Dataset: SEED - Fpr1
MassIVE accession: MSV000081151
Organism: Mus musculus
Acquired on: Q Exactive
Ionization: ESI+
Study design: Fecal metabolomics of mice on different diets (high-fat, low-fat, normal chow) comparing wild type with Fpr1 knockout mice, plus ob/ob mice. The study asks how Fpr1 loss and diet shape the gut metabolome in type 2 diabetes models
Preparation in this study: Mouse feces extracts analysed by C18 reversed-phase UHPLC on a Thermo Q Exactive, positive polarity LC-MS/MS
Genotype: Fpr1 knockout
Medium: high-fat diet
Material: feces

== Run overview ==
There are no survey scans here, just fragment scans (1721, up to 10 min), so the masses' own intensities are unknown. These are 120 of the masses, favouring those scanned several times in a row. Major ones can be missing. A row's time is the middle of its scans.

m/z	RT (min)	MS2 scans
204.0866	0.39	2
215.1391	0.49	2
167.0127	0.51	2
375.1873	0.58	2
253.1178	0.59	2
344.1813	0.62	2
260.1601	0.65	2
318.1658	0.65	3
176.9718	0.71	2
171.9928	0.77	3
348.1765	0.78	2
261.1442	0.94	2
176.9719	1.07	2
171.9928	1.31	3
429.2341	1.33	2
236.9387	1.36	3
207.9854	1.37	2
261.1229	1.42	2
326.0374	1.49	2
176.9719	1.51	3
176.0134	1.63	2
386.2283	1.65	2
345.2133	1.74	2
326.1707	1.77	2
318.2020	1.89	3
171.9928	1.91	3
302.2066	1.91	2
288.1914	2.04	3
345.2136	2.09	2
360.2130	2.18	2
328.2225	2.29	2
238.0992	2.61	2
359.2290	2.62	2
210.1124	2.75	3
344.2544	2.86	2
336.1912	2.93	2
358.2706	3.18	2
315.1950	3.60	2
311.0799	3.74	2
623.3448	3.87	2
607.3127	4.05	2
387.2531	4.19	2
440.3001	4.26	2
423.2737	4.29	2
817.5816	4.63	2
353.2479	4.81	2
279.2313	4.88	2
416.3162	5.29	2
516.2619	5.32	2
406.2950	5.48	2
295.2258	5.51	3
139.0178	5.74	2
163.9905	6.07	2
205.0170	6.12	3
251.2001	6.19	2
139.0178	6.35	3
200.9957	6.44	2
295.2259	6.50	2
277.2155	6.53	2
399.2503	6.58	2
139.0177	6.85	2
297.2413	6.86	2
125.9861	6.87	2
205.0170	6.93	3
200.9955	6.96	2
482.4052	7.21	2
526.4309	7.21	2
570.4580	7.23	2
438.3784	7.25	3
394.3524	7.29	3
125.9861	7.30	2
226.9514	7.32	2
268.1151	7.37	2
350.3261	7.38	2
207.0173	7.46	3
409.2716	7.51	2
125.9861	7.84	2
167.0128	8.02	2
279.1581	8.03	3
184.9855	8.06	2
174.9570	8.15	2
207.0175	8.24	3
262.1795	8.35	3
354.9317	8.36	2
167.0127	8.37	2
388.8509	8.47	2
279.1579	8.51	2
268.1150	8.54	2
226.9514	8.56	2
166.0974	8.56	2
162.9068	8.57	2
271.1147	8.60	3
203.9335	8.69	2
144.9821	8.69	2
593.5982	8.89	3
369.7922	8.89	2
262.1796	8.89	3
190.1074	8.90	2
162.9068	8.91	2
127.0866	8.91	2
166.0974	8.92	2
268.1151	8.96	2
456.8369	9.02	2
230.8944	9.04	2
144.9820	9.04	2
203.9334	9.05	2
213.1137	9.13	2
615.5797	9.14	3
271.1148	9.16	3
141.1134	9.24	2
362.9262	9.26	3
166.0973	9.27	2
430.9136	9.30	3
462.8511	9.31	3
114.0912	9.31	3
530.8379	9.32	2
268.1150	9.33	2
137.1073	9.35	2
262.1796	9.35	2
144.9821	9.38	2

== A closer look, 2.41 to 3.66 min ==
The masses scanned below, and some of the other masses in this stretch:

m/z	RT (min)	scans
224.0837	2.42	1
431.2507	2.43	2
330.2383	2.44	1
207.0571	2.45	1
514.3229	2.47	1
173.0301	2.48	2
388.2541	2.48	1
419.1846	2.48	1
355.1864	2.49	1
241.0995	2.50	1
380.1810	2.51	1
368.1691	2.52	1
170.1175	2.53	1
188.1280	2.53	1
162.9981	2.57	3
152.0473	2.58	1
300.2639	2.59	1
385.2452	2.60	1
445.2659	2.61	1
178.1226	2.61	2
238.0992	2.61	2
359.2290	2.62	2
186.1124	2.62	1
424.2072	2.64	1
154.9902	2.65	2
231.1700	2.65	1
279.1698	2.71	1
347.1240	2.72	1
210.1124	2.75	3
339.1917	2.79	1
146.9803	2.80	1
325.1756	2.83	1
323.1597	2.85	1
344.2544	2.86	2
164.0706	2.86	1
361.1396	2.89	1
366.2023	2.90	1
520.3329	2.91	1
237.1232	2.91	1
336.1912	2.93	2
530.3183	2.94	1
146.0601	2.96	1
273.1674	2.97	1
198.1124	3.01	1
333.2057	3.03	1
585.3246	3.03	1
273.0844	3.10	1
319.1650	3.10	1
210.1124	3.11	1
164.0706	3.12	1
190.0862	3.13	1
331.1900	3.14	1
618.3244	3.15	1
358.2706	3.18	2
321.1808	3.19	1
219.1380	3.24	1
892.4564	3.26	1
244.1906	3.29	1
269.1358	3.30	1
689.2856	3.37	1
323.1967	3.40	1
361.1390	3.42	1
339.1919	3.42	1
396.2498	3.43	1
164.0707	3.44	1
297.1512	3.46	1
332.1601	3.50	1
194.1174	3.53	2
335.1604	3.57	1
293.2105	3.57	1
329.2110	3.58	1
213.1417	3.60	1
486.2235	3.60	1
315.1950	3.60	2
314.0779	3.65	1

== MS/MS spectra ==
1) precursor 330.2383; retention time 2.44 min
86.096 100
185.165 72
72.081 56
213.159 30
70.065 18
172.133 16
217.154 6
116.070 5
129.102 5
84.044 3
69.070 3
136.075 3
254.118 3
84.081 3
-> C16H32N3O4+; most likely C16H31N3O4 as [M+H]+. No structure assigned. (p = 0.98).
Fragment ions: 217.154 C10H21N2O3+ | 213.159 C11H21N2O2+ | 185.165 C10H21N2O+ | 172.133 C9H18NO2+ | 129.102 C6H13N2O+ | 116.070 C5H10NO2+ | 86.096 C5H12N+ | 72.081 C4H10N+ | 70.065 C4H8N+
Candidates for C16H31N3O4 [M+H]+, with the chance of each: Leu-Val-Val, CC(C)CC(N)C(=O)NC(C(=O)NC(C(=O)O)C(C)C)C(C)C (0.11) | Ile-Val-Val, CCC(C)C(N)C(=O)NC(C(=O)NC(C(=O)O)C(C)C)C(C)C (0.05) | Val-Ile-Val, CCC(C)C(NC(=O)C(N)C(C)C)C(=O)NC(C(=O)O)C(C)C (0.05) | Val-Leu-Val, CC(C)CC(NC(=O)C(N)C(C)C)C(=O)NC(C(=O)O)C(C)C (0.03) | none of these (0.76)

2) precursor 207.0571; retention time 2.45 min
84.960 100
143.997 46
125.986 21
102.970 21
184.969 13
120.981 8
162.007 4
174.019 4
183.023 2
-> Reads as calcium adduct ion (CaC6H16N2OCl+). (p = 0.67)

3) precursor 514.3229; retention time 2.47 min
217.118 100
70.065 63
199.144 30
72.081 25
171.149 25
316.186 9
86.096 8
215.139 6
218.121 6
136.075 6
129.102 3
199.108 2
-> C24H44N5O7+; most likely C24H43N5O7 as [M+H]+. No structure assigned. (p = 0.89). Class: Polypeptides. A better scan would help confirm this.
Fragment ions: 316.186 C14H26N3O5+ | 217.118 C9H17N2O4+ | 215.139 C10H19N2O3+ | 199.144 C10H19N2O2+ | 171.149 C9H19N2O+ | 136.075 C8H10NO+ | 86.096 C5H12N+ | 72.081 C4H10N+ | 70.065 C4H8N+

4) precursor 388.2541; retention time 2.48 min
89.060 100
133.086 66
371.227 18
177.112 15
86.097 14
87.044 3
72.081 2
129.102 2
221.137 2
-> Likely Octaethylene glycol, OCCOCCOCCOCCOCCOCCOCCOCCO (C16H34O9, [M+NH4]+). (p = 0.90). Class: Organooxygen compounds.
Fragment ions: 371.227 C16H35O9+ loss of NH3 | 177.112 C8H17O4+ (*CCOCCOCCOCCO) | 133.086 C6H13O3+ (*CCOCCOCCO) | 89.060 C4H9O2+ (*CCOCCO)
Candidates for C16H34O9 [M+NH4]+, with the chance of each: Octaethylene glycol, OCCOCCOCCOCCOCCOCCOCCOCCO (0.90) | none of these (0.10)

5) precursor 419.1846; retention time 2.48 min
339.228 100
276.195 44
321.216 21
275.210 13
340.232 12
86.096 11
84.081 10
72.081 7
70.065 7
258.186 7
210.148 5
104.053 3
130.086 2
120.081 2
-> Precursor loses SO3 to 339.228. By mass alone: 86.096 C5H12N+, 84.081 C5H10N+, 72.081 C4H10N+, 70.065 C4H8N+. Ranked ion formulas (unconfirmed): C18H31N2O7S+, score 0.46.

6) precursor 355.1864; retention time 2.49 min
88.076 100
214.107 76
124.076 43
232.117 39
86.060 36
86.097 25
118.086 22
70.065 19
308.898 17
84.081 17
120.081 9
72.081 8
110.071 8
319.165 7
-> Ranked ion formulas (unconfirmed): C17H27N2O6+, score 0.66. If right, neutral C17H26N2O6, [M+H]+. If C17H27N2O6+: peaks explained: 319.165 C17H23N2O4+, 232.117 C10H18NO5+, 214.107 C10H16NO4+, 124.076 C7H10NO+, 120.081 C8H10N+, 118.086 C5H12NO2+, 88.076 C4H10NO+, 86.097 C5H12N+, 86.060 C4H8NO+, 84.081 C5H10N+, 72.081 C4H10N+, 70.065 C4H8N+.

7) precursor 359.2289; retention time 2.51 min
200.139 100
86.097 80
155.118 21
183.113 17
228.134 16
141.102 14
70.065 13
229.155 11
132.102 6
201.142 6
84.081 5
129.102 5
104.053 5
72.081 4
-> [M+H]+ of C16H30N4O5; a weak lead is Asn-Ile-Leu, CCC(C)C(NC(=O)C(N)CC(N)=O)C(=O)NC(CC(C)C)C(=O)O or something close to it. (p = 0.52). Class: Polypeptides.
Fragment ions: 229.155 C11H21N2O3+ | 228.134 C10H18N3O3+ | 200.139 C9H18N3O2+ | 183.113 C9H15N2O2+ | 155.118 C8H15N2O+ | 141.102 C7H13N2O+ | 132.102 C6H14NO2+ | 129.102 C6H13N2O+ | 86.097 C5H12N+ | 84.081 C5H10N+ | 72.081 C4H10N+ | 70.065 C4H8N+

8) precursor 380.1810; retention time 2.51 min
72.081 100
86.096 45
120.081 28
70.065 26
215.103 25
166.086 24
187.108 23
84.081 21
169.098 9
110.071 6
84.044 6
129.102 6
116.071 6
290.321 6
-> [M+H]+ of C18H25N3O6; a weak lead is Val-Asp-Phe, CC(C)C(N)C(=O)NC(CC(=O)O)C(=O)NC(Cc1ccccc1)C(=O)O or something close to it. (p = 0.56).
Fragment ions: 215.103 C9H15N2O4+ | 187.108 C8H15N2O3+ | 169.098 C8H13N2O2+ | 166.086 C9H12NO2+ | 129.102 C6H13N2O+ | 120.081 C8H10N+ | 116.071 C5H10NO2+ | 110.071 C5H8N3+ | 86.096 C5H12N+ | 84.081 C5H10N+ | 84.044 C4H6NO+ | 72.081 C4H10N+ | 70.065 C4H8N+

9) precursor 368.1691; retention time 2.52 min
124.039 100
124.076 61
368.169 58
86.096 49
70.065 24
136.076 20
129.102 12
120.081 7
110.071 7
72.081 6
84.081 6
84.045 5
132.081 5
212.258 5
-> By mass alone: 136.076 C8H10NO+, 132.081 C9H10N+, 129.102 C6H13N2O+, 124.076 C7H10NO+, 124.039 C6H6NO2+, 120.081 C8H10N+, 110.071 C5H8N3+, 86.096 C5H12N+, 84.081 C5H10N+, 84.045 C4H6NO+, 72.081 C4H10N+, 70.065 C4H8N+. Often a marker: 136.076 (tyrosine immonium), 86.096 (leucine or isoleucine immonium), 70.065 (proline immonium); isomers are possible. Ranked ion formulas (unconfirmed): C18H26NO7+, score 0.32.

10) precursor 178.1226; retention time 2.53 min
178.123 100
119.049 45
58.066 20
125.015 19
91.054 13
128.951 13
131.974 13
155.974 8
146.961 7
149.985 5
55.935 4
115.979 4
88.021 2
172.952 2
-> C11H16NO+; most likely C11H15NO as [M+H]+. No structure assigned. A better scan would help confirm this. (p = 0.91).
Fragment ions: 178.123 C11H16NO+ precursor | 119.049 C8H7O+ loss of C3H9N | 91.054 C7H7+ loss of C4H9NO | 58.066 C3H8N+

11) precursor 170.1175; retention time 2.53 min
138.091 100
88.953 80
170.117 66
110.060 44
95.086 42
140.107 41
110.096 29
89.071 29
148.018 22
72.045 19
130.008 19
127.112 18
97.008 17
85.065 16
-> Tentative composition C9H16NO2+. (p = 0.77).
Fragment ions: 170.117 C9H16NO2+ precursor | 140.107 C8H14NO+ loss of CH2O | 138.091 C8H12NO+ loss of CH4O | 127.112 C8H15O+ loss of HNCO | 110.096 C7H12N+ loss of C2H4O2 | 110.060 C6H8NO+ loss of C3H8O | 95.086 C7H11+ loss of C2H5NO2 | 85.065 C5H9O+ loss of C4H7NO | 72.045 C3H6NO+ loss of C6H10O

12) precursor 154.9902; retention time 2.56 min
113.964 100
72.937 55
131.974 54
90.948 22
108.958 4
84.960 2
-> Likely inorganic or metal-containing ion. (p = 0.80)

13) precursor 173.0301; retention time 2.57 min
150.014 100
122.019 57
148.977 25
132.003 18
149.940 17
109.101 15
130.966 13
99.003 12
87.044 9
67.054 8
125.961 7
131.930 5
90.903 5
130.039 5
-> Likely inorganic or metal-containing ion. A better scan would help confirm this. (p = 0.78)

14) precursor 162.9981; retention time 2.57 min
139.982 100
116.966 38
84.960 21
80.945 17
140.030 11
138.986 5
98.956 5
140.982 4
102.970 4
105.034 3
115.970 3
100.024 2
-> Likely inorganic or metal-containing ion. (p = 0.80)

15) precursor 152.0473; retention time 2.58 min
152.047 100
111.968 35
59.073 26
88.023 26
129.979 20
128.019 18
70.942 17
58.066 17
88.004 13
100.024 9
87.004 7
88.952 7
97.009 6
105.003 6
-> By mass alone: 58.066 C3H8N+.

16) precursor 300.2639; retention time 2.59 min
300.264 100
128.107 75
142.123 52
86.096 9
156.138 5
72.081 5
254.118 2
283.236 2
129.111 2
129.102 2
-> Tentative composition C16H34N3O2+. A better scan would help confirm this. (p = 0.89).
Fragment ions: 300.264 C16H34N3O2+ precursor | 156.138 C9H18NO+ | 142.123 C8H16NO+ | 128.107 C7H14NO+ | 86.096 C5H12N+ | 72.081 C4H10N+

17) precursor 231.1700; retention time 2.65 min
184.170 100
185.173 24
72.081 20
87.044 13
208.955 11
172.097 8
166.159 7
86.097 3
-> Tentative composition C11H23N2O3+.

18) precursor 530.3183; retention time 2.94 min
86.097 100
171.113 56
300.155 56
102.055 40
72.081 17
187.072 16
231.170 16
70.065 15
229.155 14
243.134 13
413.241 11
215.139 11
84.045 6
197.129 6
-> Tentative composition C24H44N5O8+. (p = 0.85).
Fragment ions: 300.155 C13H22N3O5+ | 243.134 C11H19N2O4+ | 231.170 C11H23N2O3+ | 229.155 C11H21N2O3+ | 215.139 C10H19N2O3+ | 197.129 C10H17N2O2+ | 187.072 C7H11N2O4+ | 171.113 C8H15N2O2+ | 102.055 C4H8NO2+ | 86.097 C5H12N+ | 84.045 C4H6NO+ | 72.081 C4H10N+ | 70.065 C4H8N+
Candidates for C24H43N5O8 [M+H]+, with the chance of each: CCC(C)C(NC(=O)C(CCC(=O)O)NC(=O)CNC(=O)C(N)CC(C)C)C(=O)NC(C(=O)O)C(C)C (in silico) (0.09) | CC(C)CC(NC(=O)C(NC(=O)C(CC(C)C)NC(=O)C(CCC(=O)O)NC(=O)CN)C(C)C)C(=O)O (0.05) | none of these (0.86)

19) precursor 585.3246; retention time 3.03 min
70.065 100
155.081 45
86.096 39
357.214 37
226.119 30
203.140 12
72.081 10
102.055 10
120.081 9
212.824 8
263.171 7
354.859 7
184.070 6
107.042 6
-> C26H45N6O9+; most likely C26H44N6O9 as [M+H]+. No structure assigned. (p = 0.87). Class: Polypeptides.
Fragment ions: 357.214 C16H29N4O5+ | 263.171 C10H23N4O4+ | 226.119 C10H16N3O3+ | 203.140 C9H19N2O3+ | 155.081 C7H11N2O2+ | 120.081 C8H10N+ | 102.055 C4H8NO2+ | 86.096 C5H12N+ | 72.081 C4H10N+ | 70.065 C4H8N+

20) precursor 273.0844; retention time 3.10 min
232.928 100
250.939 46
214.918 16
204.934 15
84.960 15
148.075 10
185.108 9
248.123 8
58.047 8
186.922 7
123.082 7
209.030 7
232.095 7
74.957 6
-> Likely inorganic or metal-containing ion. (p = 0.80)

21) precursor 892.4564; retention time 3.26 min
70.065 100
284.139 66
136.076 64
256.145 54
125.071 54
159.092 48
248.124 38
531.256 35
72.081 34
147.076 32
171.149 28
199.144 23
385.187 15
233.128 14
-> Likely CC(C)C(N)C(=O)NC(C(=O)NC(Cc1ccc(O)cc1)C(=O)N1CCCC1C(=O)NC(Cc1c[nH]c2ccccc12)C(=O)NC(C(=O)NC(CCC(N)=O)C(=O)O)C(C)O)C(C)C or a close isomer (C44H61N9O11, [M+H]+). (p = 0.77). Class: Polypeptides.
Fragment ions: 284.139 C16H18N3O2+ | 256.145 C15H18N3O+ | 248.124 C9H18N3O5+ | 233.128 C13H17N2O2+ | 199.144 C10H19N2O2+ | 171.149 C9H19N2O+ | 159.092 C10H11N2+ | 147.076 C5H11N2O3+ | 136.076 C8H10NO+ | 125.071 C6H9N2O+ | 72.081 C4H10N+ | 70.065 C4H8N+

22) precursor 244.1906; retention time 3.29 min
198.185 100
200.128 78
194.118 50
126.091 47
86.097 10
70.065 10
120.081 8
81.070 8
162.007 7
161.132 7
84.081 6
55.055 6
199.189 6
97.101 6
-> C13H26NO3+; most likely C13H25NO3 as [M+H]+. No structure assigned. (p = 0.90).
Fragment ions: 200.128 C10H18NO3+ loss of C3H8 | 198.185 C12H24NO+ loss of CH2O2 | 161.132 C12H17+ | 126.091 C7H12NO+ | 120.081 C8H10N+ | 97.101 C7H13+ | 86.097 C5H12N+ | 84.081 C5H10N+ | 81.070 C6H9+ | 70.065 C4H8N+ | 55.055 C4H7+

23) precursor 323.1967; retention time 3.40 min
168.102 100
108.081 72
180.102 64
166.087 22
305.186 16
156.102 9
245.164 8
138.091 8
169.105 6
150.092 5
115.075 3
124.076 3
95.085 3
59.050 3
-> Tentative composition C17H27N2O4+. (p = 0.64).
Fragment ions: 305.186 C17H25N2O3+ loss of H2O | 245.164 C15H21N2O+ loss of C2H6O3 | 180.102 C10H14NO2+ | 168.102 C9H14NO2+ | 166.087 C9H12NO2+ | 156.102 C8H14NO2+ | 150.092 C9H12NO+ | 138.091 C8H12NO+ | 108.081 C7H10N+

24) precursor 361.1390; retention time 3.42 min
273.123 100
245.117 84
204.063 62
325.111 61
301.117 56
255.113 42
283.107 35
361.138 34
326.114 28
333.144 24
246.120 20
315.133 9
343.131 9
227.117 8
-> Tentative composition C18H21N2O6+. (p = 0.86).
Fragment ions: 361.138 C18H21N2O6+ precursor | 333.144 C17H21N2O5+ loss of CO | 315.133 C17H19N2O4+ loss of CH2O2 | 301.117 C16H17N2O4+ loss of C2H4O2 | 283.107 C16H15N2O3+ loss of C2H6O3 | 273.123 C15H17N2O3+ loss of C3H4O3 | 255.113 C15H15N2O2+ | 245.117 C15H17O3+ | 227.117 C14H15N2O+

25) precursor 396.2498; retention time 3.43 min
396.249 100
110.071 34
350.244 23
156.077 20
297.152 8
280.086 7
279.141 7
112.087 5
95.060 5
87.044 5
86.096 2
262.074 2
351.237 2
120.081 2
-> C20H34N3O5+; most likely C20H33N3O5 as [M+H]+. No structure assigned. (p = 0.93). Class: Carboxylic acids and derivatives.
Fragment ions: 396.249 C20H34N3O5+ precursor | 350.244 C19H32N3O3+ loss of CH2O2 | 156.077 C6H10N3O2+ | 120.081 C8H10N+ | 112.087 C5H10N3+ | 110.071 C5H8N3+ | 95.060 C5H7N2+ | 87.044 C4H7O2+ | 86.096 C5H12N+
Candidates for C20H33N3O5 [M+H]+, with the chance of each: O=C(O)CCCCCCCCCCCCC(=O)NC(Cc1cnc[nH]1)C(=O)O (in silico) (0.18) | CCCCCCCCCCOC(=O)CCC(=O)NC(Cc1cnc[nH]1)C(=O)O (in silico) (0.04) | none of these (0.78)

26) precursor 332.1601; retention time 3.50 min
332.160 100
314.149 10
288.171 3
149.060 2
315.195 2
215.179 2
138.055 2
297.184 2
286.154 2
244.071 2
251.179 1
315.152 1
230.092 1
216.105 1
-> Ion formula C17H22N3O4+; adduct and structure open. (p = 0.92).
Fragment ions: 332.160 C17H22N3O4+ precursor | 314.149 C17H20N3O3+ loss of H2O | 288.171 C16H22N3O2+ loss of CO2 | 286.154 C16H20N3O2+ loss of CH2O2 | 244.071 C12H10N3O3+ loss of C5H12O | 230.092 C12H12N3O2+ | 149.060 C9H9O2+ | 138.055 C7H8NO2+

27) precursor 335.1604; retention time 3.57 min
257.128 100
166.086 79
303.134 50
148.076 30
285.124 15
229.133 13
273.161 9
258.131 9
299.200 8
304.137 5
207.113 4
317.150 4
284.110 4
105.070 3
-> Tentative composition C17H23N2O5+. This ion alone may not settle the call. (p = 0.55).
Fragment ions: 317.150 C17H21N2O4+ loss of H2O | 303.134 C16H19N2O4+ loss of CH4O | 285.124 C16H17N2O3+ | 257.128 C15H17N2O2+ loss of C2H6O3 | 229.133 C14H17N2O+ | 207.113 C11H15N2O2+ | 166.086 C9H12NO2+ | 148.076 C9H10NO+

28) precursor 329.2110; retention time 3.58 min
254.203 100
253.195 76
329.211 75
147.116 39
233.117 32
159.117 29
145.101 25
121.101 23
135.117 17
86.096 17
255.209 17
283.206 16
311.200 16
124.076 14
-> Formula only (level 4): ion C21H29O3+; adduct uncertain.
Fragment ions: 329.211 C21H29O3+ precursor | 311.200 C21H27O2+ loss of H2O | 283.206 C20H27O+ loss of CH2O2 | 254.203 C19H26+• | 253.195 C19H25+ loss of C2H4O3 | 233.117 C14H17O3+ loss of C7H12 | 159.117 C12H15+ | 147.116 C11H15+ | 145.101 C11H13+ | 135.117 C10H15+ | 121.101 C9H13+

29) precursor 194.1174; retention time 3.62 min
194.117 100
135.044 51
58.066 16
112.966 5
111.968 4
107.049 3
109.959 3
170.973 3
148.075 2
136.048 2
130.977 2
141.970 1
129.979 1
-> C11H16NO2+; most likely C11H15NO2 as [M+H]+. No structure assigned. A better scan would help confirm this. (p = 0.79).
Fragment ions: 194.117 C11H16NO2+ precursor | 148.075 C9H10NO+ loss of C2H6O | 135.044 C8H7O2+ loss of C3H9N | 107.049 C7H7O+ loss of C4H9NO | 58.066 C3H8N+
Candidates for C11H15NO2 [M+H]+, with the chance of each: Butyl 4-aminobenzoate, CCCCOC(=O)c1ccc(N)cc1 (0.14) | none of these (0.86)

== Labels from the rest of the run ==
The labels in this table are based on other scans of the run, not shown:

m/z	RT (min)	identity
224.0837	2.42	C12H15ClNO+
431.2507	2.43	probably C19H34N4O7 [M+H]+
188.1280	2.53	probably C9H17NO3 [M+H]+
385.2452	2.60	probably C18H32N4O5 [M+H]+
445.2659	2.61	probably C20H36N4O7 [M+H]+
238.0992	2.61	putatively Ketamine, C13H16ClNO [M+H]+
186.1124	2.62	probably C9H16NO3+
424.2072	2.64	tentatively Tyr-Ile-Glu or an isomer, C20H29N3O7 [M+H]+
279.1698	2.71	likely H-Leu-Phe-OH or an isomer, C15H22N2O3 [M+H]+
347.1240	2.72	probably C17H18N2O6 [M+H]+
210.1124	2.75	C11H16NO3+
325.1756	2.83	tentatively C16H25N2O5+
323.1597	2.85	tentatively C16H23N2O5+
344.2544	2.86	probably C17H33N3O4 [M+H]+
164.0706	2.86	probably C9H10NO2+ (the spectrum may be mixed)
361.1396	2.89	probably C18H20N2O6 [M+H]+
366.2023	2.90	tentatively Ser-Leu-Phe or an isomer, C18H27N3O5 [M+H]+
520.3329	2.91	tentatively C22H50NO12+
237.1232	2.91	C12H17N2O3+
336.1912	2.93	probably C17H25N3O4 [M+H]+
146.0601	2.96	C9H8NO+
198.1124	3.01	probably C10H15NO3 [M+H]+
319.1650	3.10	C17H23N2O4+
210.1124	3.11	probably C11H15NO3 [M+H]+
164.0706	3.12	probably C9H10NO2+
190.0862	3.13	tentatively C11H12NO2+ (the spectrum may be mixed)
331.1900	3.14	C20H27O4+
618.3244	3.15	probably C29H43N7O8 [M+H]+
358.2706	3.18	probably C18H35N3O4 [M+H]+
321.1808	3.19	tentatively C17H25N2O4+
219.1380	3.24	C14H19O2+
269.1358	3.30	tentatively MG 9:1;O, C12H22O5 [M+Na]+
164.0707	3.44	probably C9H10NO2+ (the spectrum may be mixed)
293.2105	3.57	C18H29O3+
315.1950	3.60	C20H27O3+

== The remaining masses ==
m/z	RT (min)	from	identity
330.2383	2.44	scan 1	probably C16H31N3O4 [M+H]+
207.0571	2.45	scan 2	probably a calcium adduct ion
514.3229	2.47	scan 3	probably C24H43N5O7 [M+H]+
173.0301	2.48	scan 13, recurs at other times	probably an inorganic or metal-containing ion (perhaps background, or a peak's tail)
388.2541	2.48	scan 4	likely Octaethylene glycol, C16H34O9 [M+NH4]+, usually a lab contaminant
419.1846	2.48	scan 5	unassigned
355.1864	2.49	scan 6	unassigned
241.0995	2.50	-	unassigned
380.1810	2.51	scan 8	tentatively Val-Asp-Phe or an isomer, C18H25N3O6 [M+H]+
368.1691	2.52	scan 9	unassigned
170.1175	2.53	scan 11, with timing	probably [M+H-H2O]+ of the molecule that gives 188.1280 (C9H17NO3)
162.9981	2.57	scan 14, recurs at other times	probably an inorganic or metal-containing ion (perhaps background, or a peak's tail)
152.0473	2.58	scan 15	unassigned
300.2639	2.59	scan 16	tentatively C16H34N3O2+
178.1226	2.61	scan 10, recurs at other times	probably C11H15NO [M+H]+ (perhaps background, or a peak's tail)
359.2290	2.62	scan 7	tentatively Asn-Ile-Leu or an isomer, C16H30N4O5 [M+H]+
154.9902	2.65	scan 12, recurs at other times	probably an inorganic or metal-containing ion (perhaps background, or a peak's tail)
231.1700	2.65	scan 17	tentatively C11H23N2O3+
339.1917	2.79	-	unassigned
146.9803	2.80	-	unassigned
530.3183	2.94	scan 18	tentatively C24H44N5O8+
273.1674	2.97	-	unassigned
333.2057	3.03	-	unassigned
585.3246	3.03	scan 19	probably C26H44N6O9 [M+H]+
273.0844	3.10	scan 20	probably an inorganic or metal-containing ion
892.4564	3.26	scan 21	likely CC(C)C(N)C(=O)NC(C(=O)NC(Cc1ccc(O)cc1)C(=O)N1CCCC1C(=O)NC(Cc1c[nH]c2ccccc12)C(=O)NC(C(=O)NC(CCC(N)=O)C(=O)O)C(C)O)C(C)C or an isomer, C44H61N9O11 [M+H]+
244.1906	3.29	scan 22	probably C13H25NO3 [M+H]+
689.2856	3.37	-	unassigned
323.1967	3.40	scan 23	tentatively C17H27N2O4+
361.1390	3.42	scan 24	tentatively C18H21N2O6+
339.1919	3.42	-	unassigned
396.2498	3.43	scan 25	probably C20H33N3O5 [M+H]+
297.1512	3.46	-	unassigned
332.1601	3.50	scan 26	C17H22N3O4+
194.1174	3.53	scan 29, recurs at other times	probably C11H15NO2 [M+H]+ (perhaps background, or a peak's tail)
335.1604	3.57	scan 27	tentatively C17H23N2O5+
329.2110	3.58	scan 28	C21H29O3+
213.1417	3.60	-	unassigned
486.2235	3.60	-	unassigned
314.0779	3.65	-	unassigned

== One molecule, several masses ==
- At 2.53 min, 2 masses probably come from one molecule, C9H17NO3: 188.1280 [M+H]+ and 170.1175 [M+H-H2O]+.